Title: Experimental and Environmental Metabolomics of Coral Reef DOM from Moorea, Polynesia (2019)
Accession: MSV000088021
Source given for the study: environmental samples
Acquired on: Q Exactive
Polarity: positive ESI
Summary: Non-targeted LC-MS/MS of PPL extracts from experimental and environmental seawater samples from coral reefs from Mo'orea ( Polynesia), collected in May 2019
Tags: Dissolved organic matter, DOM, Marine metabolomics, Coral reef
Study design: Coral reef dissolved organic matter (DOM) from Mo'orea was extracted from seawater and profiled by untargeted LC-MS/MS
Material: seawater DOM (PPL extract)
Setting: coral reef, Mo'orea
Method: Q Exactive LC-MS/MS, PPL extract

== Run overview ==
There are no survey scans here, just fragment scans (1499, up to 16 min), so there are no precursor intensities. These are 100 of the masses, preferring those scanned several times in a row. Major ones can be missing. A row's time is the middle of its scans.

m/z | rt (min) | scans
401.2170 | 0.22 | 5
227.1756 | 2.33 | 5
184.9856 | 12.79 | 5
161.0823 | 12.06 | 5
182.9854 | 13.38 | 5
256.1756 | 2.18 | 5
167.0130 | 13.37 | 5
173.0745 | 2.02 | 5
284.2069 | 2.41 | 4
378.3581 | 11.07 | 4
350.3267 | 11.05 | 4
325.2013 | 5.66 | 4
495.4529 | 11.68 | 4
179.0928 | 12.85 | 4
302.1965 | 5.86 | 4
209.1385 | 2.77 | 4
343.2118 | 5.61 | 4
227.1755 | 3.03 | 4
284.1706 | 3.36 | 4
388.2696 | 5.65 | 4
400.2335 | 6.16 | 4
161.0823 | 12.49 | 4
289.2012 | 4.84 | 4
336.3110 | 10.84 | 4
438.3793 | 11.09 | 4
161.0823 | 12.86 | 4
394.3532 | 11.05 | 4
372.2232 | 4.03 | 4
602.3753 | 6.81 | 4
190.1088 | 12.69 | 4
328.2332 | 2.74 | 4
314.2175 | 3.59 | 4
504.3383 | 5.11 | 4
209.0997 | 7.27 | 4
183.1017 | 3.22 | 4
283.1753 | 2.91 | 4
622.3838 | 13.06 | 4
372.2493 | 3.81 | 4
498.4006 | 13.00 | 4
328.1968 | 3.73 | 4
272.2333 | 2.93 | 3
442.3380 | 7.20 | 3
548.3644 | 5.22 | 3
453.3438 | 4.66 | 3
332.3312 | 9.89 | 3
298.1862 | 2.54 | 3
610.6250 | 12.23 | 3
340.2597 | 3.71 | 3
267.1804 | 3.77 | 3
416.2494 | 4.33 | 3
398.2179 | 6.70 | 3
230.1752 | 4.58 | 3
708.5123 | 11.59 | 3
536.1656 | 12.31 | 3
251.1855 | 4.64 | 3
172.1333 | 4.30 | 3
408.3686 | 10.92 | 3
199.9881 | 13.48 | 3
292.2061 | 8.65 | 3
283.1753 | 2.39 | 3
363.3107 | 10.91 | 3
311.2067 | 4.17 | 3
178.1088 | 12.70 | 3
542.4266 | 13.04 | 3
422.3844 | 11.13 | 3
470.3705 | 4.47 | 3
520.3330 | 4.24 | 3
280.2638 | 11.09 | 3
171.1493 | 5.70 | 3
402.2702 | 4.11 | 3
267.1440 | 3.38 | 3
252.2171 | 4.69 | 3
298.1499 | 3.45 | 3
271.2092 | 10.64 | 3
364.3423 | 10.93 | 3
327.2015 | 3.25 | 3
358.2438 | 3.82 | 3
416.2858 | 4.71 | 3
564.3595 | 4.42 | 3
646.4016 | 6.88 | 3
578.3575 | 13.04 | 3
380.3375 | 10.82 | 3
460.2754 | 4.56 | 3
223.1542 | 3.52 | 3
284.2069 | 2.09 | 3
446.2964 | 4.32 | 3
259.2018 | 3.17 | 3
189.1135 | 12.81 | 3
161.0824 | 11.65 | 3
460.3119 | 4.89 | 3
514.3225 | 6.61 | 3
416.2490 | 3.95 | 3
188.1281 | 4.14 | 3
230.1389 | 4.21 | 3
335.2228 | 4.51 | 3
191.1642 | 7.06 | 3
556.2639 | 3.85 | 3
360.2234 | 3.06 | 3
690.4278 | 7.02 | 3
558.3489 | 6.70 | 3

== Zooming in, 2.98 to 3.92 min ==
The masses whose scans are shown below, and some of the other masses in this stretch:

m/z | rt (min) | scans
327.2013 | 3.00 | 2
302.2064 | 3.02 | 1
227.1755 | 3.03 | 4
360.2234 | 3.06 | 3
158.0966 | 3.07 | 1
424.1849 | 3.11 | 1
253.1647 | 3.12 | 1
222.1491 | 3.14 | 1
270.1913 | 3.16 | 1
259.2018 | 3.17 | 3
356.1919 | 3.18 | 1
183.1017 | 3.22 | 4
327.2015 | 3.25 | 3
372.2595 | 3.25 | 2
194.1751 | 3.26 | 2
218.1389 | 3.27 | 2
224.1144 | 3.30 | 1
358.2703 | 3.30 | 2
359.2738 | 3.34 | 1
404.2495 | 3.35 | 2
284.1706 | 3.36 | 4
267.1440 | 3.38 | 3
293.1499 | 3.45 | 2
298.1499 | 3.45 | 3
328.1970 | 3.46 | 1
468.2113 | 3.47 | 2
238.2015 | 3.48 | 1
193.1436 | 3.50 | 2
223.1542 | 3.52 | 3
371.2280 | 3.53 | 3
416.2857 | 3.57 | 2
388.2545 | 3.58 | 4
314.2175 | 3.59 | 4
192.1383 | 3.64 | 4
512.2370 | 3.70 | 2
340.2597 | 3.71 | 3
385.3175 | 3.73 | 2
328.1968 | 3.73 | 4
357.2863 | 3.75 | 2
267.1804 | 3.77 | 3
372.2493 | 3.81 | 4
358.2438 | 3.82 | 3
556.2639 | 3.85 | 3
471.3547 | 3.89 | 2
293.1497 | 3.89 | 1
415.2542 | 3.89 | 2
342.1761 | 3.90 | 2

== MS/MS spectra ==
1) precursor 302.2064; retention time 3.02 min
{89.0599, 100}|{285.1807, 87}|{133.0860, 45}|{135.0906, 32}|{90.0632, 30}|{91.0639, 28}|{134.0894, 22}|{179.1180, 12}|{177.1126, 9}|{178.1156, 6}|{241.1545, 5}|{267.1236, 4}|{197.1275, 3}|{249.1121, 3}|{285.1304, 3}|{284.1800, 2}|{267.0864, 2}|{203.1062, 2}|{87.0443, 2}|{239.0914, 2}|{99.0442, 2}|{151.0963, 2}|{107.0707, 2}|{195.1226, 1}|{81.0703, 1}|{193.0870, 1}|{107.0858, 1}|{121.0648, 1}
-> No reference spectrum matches. No formula scored well. Neutral losses: NH3 to 285.1807. Low-mass fragments fit 133.0860 C6H13O3+, 89.0599 C4H9O2+.

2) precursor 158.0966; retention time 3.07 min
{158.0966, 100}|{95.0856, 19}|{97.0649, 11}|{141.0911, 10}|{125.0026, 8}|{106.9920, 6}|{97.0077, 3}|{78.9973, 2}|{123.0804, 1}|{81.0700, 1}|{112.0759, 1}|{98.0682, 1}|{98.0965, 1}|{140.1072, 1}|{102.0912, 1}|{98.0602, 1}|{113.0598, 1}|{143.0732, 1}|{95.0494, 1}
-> Best ion formula, uncertain: C11H12N+.

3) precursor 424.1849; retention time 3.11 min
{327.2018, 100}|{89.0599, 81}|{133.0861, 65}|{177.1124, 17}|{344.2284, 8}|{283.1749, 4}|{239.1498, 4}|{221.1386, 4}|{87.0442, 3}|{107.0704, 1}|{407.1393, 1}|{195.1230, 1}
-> [M+NH4]+ of C14H30O11S; best candidate, uncertain: O=S(=O)(O)OCCOCCOCCOCCOCCOCCOCCO. Estimated probability 0.59. Likely class: Organic sulfuric acids and derivatives.
Fragment ions: 327.2018 C14H31O8+; 177.1124 C8H17O4+; 133.0861 C6H13O3+; 89.0599 C4H9O2+
Possible structures for C14H30O11S [M+NH4]+ (probability): O=S(=O)(O)OCCOCCOCCOCCOCCOCCOCCO (59%); other (41%)

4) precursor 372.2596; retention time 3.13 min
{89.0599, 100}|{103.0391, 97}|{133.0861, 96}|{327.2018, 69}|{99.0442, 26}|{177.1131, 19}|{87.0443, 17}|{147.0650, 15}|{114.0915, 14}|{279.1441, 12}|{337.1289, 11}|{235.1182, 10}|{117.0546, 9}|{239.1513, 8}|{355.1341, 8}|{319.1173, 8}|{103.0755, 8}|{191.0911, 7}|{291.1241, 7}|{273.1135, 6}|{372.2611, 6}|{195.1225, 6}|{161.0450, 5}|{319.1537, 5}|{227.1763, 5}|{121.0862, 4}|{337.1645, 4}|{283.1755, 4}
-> Ion C16H38NO8+, likely [M+NH4]+ of C16H34O8; structure open. Estimated probability 0.81.
Fragment ions: 372.2611 C16H38NO8+ precursor; 327.2018 C14H31O8+; 283.1755 C12H27O7+; 195.1225 C8H19O5+; 191.0911 C8H15O5+; 177.1131 C8H17O4+; 161.0450 C6H9O5+; 147.0650 C6H11O4+; 133.0861 C6H13O3+; 121.0862 C5H13O3+; 117.0546 C5H9O3+; 103.0755 C5H11O2+; 103.0391 C4H7O3+; 99.0442 C5H7O2+; 89.0599 C4H9O2+; 87.0443 C4H7O2+
Possible structures for C16H34O8 [M+NH4]+ (probability): CCOCCOCCOCCOCCOCCOCCOCCO (13%); other (87%)

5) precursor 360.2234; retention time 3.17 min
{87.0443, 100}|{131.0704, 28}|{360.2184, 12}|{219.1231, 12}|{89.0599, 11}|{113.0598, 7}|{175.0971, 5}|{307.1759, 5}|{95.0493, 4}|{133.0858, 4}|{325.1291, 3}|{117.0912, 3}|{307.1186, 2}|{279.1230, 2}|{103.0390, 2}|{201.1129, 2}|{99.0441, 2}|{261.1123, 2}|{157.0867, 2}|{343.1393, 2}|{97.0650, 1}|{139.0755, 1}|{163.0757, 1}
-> Best ion formula, uncertain: C14H34NO9+. This ion alone may not settle the call. Estimated probability 0.85.
Fragment ions: 307.1759 C14H27O7+; 175.0971 C8H15O4+; 131.0704 C6H11O3+; 113.0598 C6H9O2+; 89.0599 C4H9O2+; 87.0443 C4H7O2+

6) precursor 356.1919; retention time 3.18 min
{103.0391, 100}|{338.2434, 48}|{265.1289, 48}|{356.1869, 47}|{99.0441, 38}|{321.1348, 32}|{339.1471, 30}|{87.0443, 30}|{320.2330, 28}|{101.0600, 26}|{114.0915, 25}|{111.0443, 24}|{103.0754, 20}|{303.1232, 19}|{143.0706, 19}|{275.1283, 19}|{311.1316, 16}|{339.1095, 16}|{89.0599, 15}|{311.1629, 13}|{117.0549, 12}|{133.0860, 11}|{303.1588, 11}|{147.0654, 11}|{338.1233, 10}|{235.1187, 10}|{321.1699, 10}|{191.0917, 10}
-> Best ion formula, uncertain: C14H30NO9+. A better scan would help confirm this. Estimated probability 0.79.
Fragment ions: 265.1289 C11H21O7+; 235.1187 C10H19O6+; 191.0917 C8H15O5+; 147.0654 C6H11O4+; 143.0706 C7H11O3+; 133.0860 C6H13O3+; 117.0549 C5H9O3+; 111.0443 C6H7O2+; 103.0754 C5H11O2+; 103.0391 C4H7O3+; 101.0600 C5H9O2+; 99.0441 C5H7O2+; 89.0599 C4H9O2+; 87.0443 C4H7O2+

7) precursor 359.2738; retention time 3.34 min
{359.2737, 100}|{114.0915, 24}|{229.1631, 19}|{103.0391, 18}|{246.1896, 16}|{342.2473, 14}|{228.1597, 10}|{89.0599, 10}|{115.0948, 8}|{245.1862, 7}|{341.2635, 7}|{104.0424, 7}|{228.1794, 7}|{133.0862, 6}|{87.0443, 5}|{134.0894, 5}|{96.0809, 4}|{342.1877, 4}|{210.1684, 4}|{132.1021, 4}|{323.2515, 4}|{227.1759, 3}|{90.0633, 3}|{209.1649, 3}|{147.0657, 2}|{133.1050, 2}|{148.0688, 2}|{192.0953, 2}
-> Ion formula C18H36N3O4+; adduct and structure open. What was isolated is the M+1 isotope of that ion.

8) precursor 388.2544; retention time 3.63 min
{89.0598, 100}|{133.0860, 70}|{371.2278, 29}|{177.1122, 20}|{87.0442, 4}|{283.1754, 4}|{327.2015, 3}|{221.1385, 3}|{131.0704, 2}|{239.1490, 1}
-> Octaethylene glycol, OCCOCCOCCOCCOCCOCCOCCOCCO; C16H34O9, [M+NH4]+. No standard was run. Estimated probability 0.92.
Fragment ions: 371.2278 C16H35O9+; 177.1122 C8H17O4+ (*CCOCCOCCOCCO); 133.0860 C6H13O3+ (*CCOCCOCCO); 89.0598 C4H9O2+ (*CCOCCO); 87.0442 C4H7O2+
Possible structures for C16H34O9 [M+NH4]+ (probability): Octaethylene glycol, OCCOCCOCCOCCOCCOCCOCCOCCO (92%); other (8%)

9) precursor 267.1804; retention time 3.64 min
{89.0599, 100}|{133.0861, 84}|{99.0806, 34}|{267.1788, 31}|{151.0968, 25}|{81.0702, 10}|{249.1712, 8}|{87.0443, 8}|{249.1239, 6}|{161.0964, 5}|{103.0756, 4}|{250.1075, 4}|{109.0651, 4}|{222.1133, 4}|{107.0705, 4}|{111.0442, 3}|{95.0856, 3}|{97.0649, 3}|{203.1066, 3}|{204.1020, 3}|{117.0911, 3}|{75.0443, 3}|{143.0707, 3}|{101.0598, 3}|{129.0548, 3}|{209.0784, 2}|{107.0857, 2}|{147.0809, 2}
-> Ion C12H27O6+, likely [M+H]+ of C12H26O6; structure open. Estimated probability 0.99.
Fragment ions: 267.1788 C12H27O6+ precursor; 151.0968 C6H15O4+; 133.0861 C6H13O3+; 103.0756 C5H11O2+; 99.0806 C6H11O+; 89.0599 C4H9O2+; 87.0443 C4H7O2+; 81.0702 C6H9+

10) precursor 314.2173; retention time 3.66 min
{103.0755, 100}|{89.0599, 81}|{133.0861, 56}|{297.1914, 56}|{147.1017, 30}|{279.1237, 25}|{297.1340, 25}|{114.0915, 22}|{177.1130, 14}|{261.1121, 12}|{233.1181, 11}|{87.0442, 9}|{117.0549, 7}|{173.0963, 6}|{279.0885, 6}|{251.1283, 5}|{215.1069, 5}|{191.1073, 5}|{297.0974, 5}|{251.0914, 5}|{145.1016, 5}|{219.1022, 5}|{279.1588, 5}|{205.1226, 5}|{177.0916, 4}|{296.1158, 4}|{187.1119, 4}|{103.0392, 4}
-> Ion formula C13H32NO7+; adduct and structure open. Estimated probability 1.00.
Fragment ions: 297.1914 C13H29O7+; 147.1017 C7H15O3+; 145.1016 C11H13+; 133.0861 C6H13O3+; 117.0549 C5H9O3+; 103.0755 C5H11O2+; 103.0392 C4H7O3+; 89.0599 C4H9O2+; 87.0442 C4H7O2+

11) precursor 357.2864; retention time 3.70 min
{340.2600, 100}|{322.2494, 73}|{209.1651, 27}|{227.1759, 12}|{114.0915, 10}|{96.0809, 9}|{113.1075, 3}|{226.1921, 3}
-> Ion formula C18H37N4O3+; adduct and structure open. Estimated probability 0.93.
Fragment ions: 340.2600 C18H34N3O3+; 322.2494 C18H32N3O2+; 227.1759 C12H23N2O2+; 209.1651 C12H21N2O+; 114.0915 C6H12NO+; 96.0809 C6H10N+
Possible structures (probability): O=C1CCCCCNC(=O)CCCCCNC(=O)CCCCCN1 as [M+NH4]+ (22%); NCCCCCC(=O)NCCCCCC(=O)NCCCCCC(N)=O as [M+H]+ (in silico) (5%); other (73%)

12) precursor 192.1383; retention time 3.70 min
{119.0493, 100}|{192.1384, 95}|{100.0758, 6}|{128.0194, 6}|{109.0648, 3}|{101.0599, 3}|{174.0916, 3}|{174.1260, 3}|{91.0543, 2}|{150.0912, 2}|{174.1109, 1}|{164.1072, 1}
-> Ion formula C12H18NO+; adduct and structure open. Estimated probability 1.00. Likely class: Benzene and substituted derivatives.
Fragment ions: 192.1384 C12H18NO+ precursor; 119.0493 C8H7O+; 100.0758 C5H10NO+

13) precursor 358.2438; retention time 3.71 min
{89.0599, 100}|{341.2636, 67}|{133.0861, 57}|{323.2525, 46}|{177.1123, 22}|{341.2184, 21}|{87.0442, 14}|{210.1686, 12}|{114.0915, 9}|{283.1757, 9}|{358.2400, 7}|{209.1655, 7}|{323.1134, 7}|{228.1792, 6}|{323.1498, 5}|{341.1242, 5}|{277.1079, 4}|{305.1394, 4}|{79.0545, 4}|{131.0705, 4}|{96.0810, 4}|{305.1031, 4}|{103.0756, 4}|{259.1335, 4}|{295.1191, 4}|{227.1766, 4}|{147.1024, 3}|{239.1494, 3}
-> Ion C15H36NO8+, likely [M+NH4]+ of C15H32O8; structure open. Estimated probability 0.99.
Fragment ions: 358.2400 C15H36NO8+ precursor; 341.2184 C15H33O8+; 283.1757 C12H27O7+; 177.1123 C8H17O4+; 133.0861 C6H13O3+; 89.0599 C4H9O2+; 87.0442 C4H7O2+; 79.0545 C6H7+
Possible structures for C15H32O8 [M+NH4]+ (probability): OCCCOCCOCCOCCOCCOCCOCCO (5%); COCCOCCOCCOCCOCCOCCOCCO (3%); CC(O)COCCOCCOCCOCCOCCOCCO (3%); other (89%)

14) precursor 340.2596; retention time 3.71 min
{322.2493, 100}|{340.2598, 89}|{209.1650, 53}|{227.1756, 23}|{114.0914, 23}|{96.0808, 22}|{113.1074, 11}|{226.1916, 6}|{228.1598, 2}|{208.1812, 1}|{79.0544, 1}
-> Ion formula C18H34N3O3+; adduct and structure open. Estimated probability 0.99.
Fragment ions: 340.2598 C18H34N3O3+ precursor; 322.2493 C18H32N3O2+; 227.1756 C12H23N2O2+; 226.1916 C12H24N3O+; 209.1650 C12H21N2O+; 114.0914 C6H12NO+; 113.1074 C6H13N2+; 96.0808 C6H10N+

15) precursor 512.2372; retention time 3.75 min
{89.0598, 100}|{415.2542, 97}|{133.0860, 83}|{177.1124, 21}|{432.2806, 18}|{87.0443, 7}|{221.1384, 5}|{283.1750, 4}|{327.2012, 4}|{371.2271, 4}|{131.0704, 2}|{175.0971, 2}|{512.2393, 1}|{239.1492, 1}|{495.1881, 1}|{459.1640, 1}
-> [M+NH4]+ of C18H38O13S, probably O=S(=O)(O)OCCOCCOCCOCCOCCOCCOCCOCCOCCO. Estimated probability 0.72. Likely class: Organic sulfuric acids and derivatives.
Fragment ions: 512.2393 C18H42NO13S+ precursor; 415.2542 C18H39O10+ (*OCCOCCOCCOCCOCCOCCOCCOCCOCCO); 327.2012 C14H31O8+ (*OCCOCCOCCOCCOCCOCCOCCO); 283.1750 C12H27O7+ (*OCCOCCOCCOCCOCCOCCO); 221.1384 C10H21O5+ (*CCOCCOCCOCCOCCO); 177.1124 C8H17O4+ (*CCOCCOCCOCCO); 133.0860 C6H13O3+ (*CCOCCOCCO); 89.0598 C4H9O2+ (*CCOCCO); 87.0443 C4H7O2+
Possible structures for C18H38O13S [M+NH4]+ (probability): O=S(=O)(O)OCCOCCOCCOCCOCCOCCOCCOCCOCCO (72%); other (28%)

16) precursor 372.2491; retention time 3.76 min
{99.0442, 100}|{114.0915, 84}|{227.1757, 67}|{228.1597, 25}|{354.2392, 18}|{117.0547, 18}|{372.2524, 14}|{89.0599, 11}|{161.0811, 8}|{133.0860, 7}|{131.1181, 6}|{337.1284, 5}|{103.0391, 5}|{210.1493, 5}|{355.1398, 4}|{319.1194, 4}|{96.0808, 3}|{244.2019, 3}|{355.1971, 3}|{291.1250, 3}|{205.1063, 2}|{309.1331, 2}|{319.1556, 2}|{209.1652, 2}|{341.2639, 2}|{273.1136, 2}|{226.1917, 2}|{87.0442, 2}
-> Ion C18H34N3O5+, likely [M+H]+ of C18H33N3O5; structure open. Estimated probability 0.90.
Fragment ions: 372.2524 C18H34N3O5+ precursor; 354.2392 C18H32N3O4+; 228.1597 C12H22NO3+; 227.1757 C12H23N2O2+; 210.1493 C12H20NO2+; 161.0811 C7H13O4+; 131.1181 C6H15N2O+; 117.0547 C5H9O3+; 114.0915 C6H12NO+; 103.0391 C4H7O3+; 99.0442 C5H7O2+

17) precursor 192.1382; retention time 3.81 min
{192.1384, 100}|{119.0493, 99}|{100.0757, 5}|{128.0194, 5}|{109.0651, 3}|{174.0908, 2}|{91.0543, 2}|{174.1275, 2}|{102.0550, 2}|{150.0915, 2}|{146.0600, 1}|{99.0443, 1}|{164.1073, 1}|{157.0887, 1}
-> Ion formula C12H18NO+; adduct and structure open. Estimated probability 1.00. Likely class: Benzene and substituted derivatives.
Fragment ions: 192.1384 C12H18NO+ precursor; 119.0493 C8H7O+; 100.0757 C5H10NO+

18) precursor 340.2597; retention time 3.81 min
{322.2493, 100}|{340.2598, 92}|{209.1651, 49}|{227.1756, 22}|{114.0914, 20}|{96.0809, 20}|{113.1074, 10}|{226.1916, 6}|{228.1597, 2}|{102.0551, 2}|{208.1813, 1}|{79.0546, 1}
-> Ion formula C18H34N3O3+; adduct and structure open. Estimated probability 0.99.
Fragment ions: 340.2598 C18H34N3O3+ precursor; 322.2493 C18H32N3O2+; 227.1756 C12H23N2O2+; 226.1916 C12H24N3O+; 209.1651 C12H21N2O+; 114.0914 C6H12NO+; 113.1074 C6H13N2+; 96.0809 C6H10N+

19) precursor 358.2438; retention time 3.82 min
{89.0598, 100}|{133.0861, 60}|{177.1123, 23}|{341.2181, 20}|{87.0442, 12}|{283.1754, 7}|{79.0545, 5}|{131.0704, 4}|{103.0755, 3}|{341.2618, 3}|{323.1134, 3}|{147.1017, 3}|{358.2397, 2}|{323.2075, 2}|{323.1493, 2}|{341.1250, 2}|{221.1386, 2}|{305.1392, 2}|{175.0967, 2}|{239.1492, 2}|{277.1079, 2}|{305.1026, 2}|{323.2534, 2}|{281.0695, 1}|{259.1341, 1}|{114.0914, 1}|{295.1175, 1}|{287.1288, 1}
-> Ion C15H36NO8+, likely [M+NH4]+ of C15H32O8; structure open. Estimated probability 0.98. Likely class: Organooxygen compounds.
Fragment ions: 358.2397 C15H36NO8+ precursor; 341.2181 C15H33O8+; 283.1754 C12H27O7+; 177.1123 C8H17O4+; 133.0861 C6H13O3+; 131.0704 C6H11O3+; 89.0598 C4H9O2+; 87.0442 C4H7O2+; 79.0545 C6H7+

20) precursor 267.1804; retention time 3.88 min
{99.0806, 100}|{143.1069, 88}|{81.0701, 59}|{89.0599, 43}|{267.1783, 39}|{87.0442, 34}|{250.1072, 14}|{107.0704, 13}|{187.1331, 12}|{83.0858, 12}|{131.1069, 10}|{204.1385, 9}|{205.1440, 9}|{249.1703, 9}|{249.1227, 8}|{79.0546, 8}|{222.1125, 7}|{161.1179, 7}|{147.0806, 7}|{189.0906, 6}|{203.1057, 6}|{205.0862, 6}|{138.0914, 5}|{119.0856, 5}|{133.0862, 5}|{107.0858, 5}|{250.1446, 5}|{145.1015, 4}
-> Ion C12H27O6+, likely [M+H]+ of C12H26O6; structure open. Estimated probability 0.98.
Fragment ions: 267.1783 C12H27O6+ precursor; 249.1703 C12H25O5+; 205.1440 C10H21O4+; 187.1331 C10H19O3+; 161.1179 C8H17O3+; 145.1015 C11H13+; 143.1069 C8H15O2+; 133.0862 C6H13O3+; 131.1069 C7H15O2+; 119.0856 C9H11+; 107.0858 C8H11+; 107.0704 C4H11O3+; 99.0806 C6H11O+; 89.0599 C4H9O2+; 87.0442 C4H7O2+; 83.0858 C6H11+; 81.0701 C6H9+; 79.0546 C6H7+

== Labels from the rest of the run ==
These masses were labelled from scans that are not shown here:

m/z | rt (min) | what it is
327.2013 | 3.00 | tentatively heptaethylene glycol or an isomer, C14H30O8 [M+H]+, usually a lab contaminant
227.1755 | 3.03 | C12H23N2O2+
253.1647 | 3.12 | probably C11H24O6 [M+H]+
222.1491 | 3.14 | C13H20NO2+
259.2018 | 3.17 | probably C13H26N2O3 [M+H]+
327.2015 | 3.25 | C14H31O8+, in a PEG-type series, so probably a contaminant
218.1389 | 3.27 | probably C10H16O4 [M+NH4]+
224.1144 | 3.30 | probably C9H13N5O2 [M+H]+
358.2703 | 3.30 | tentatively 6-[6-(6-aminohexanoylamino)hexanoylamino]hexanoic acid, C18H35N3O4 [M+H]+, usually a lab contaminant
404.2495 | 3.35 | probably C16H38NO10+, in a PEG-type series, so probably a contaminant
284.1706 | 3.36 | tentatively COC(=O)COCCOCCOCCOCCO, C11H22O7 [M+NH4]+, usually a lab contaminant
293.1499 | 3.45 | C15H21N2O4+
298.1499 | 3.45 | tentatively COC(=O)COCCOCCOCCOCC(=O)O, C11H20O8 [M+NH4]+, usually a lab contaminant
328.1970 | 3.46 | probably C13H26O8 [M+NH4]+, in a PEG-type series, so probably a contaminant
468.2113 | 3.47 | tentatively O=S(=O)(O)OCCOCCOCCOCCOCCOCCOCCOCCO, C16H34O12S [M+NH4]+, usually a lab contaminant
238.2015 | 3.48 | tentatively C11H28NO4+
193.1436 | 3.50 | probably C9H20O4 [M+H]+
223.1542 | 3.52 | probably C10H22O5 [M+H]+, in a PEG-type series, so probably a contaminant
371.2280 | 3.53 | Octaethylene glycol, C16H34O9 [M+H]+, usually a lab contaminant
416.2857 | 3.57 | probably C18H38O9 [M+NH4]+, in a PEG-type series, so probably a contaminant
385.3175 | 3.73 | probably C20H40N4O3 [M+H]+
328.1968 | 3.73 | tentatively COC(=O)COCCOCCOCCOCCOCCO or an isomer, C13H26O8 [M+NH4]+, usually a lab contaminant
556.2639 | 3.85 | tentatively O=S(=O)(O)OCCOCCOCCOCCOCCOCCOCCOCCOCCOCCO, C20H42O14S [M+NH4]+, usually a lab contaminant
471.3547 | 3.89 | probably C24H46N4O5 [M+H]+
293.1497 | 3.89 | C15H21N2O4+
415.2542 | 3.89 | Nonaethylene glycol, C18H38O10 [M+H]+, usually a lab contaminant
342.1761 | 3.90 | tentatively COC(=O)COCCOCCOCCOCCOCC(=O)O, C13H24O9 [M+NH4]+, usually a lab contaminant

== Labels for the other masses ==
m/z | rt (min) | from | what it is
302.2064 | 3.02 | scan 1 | not assigned
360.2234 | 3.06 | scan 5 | tentatively C14H34NO9+, in a PEG-type series, so probably a contaminant
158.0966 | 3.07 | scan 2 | tentatively C11H12N+
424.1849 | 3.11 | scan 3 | tentatively O=S(=O)(O)OCCOCCOCCOCCOCCOCCOCCO, C14H30O11S [M+NH4]+, usually a lab contaminant
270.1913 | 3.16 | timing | probably [M+NH4]+ of the molecule that gives 253.1647 (C11H24O6)
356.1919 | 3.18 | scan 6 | tentatively C14H30NO9+
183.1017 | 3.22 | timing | probably [M+H-H2O]+ of the molecule that gives 218.1389 (C10H16O4)
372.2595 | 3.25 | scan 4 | probably C16H34O8 [M+NH4]+, in a PEG-type series, so probably a contaminant
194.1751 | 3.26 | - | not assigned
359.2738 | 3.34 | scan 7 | perhaps an isotope peak of C18H36N3O4+
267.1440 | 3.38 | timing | probably [M+H]+ of the molecule that gives 284.1706 (tentatively COC(=O)COCCOCCOCCOCCO), usually a lab contaminant
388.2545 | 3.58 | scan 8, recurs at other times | Octaethylene glycol, C16H34O9 [M+NH4]+, usually a lab contaminant (perhaps background, or a peak's tail)
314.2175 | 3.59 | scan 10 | C13H32NO7+, in a PEG-type series, so probably a contaminant
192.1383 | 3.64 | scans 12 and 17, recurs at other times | C12H18NO+ (perhaps background, or a peak's tail)
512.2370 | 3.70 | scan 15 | likely O=S(=O)(O)OCCOCCOCCOCCOCCOCCOCCOCCOCCO, C18H38O13S [M+NH4]+, usually a lab contaminant
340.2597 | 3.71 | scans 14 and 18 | C18H34N3O3+
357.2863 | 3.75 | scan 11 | C18H37N4O3+
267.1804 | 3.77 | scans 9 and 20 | probably C12H26O6 [M+H]+, in a PEG-type series, so probably a contaminant
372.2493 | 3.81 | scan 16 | probably C18H33N3O5 [M+H]+
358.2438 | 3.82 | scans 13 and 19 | probably C15H32O8 [M+NH4]+, in a PEG-type series, so probably a contaminant

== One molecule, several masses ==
- At 3.12 min, 2 masses probably come from one molecule, C11H24O6: 253.1647 [M+H]+ and 270.1913 [M+NH4]+.
- At 3.27 min, 2 masses probably come from one molecule, C10H16O4: 218.1389 [M+NH4]+ and 183.1017 [M+H-H2O]+.
- At 3.36 min, 2 masses probably come from one molecule, tentatively COC(=O)COCCOCCOCCOCCO (C11H22O7), usually a lab contaminant: 284.1706 [M+NH4]+ and 267.1440 [M+H]+.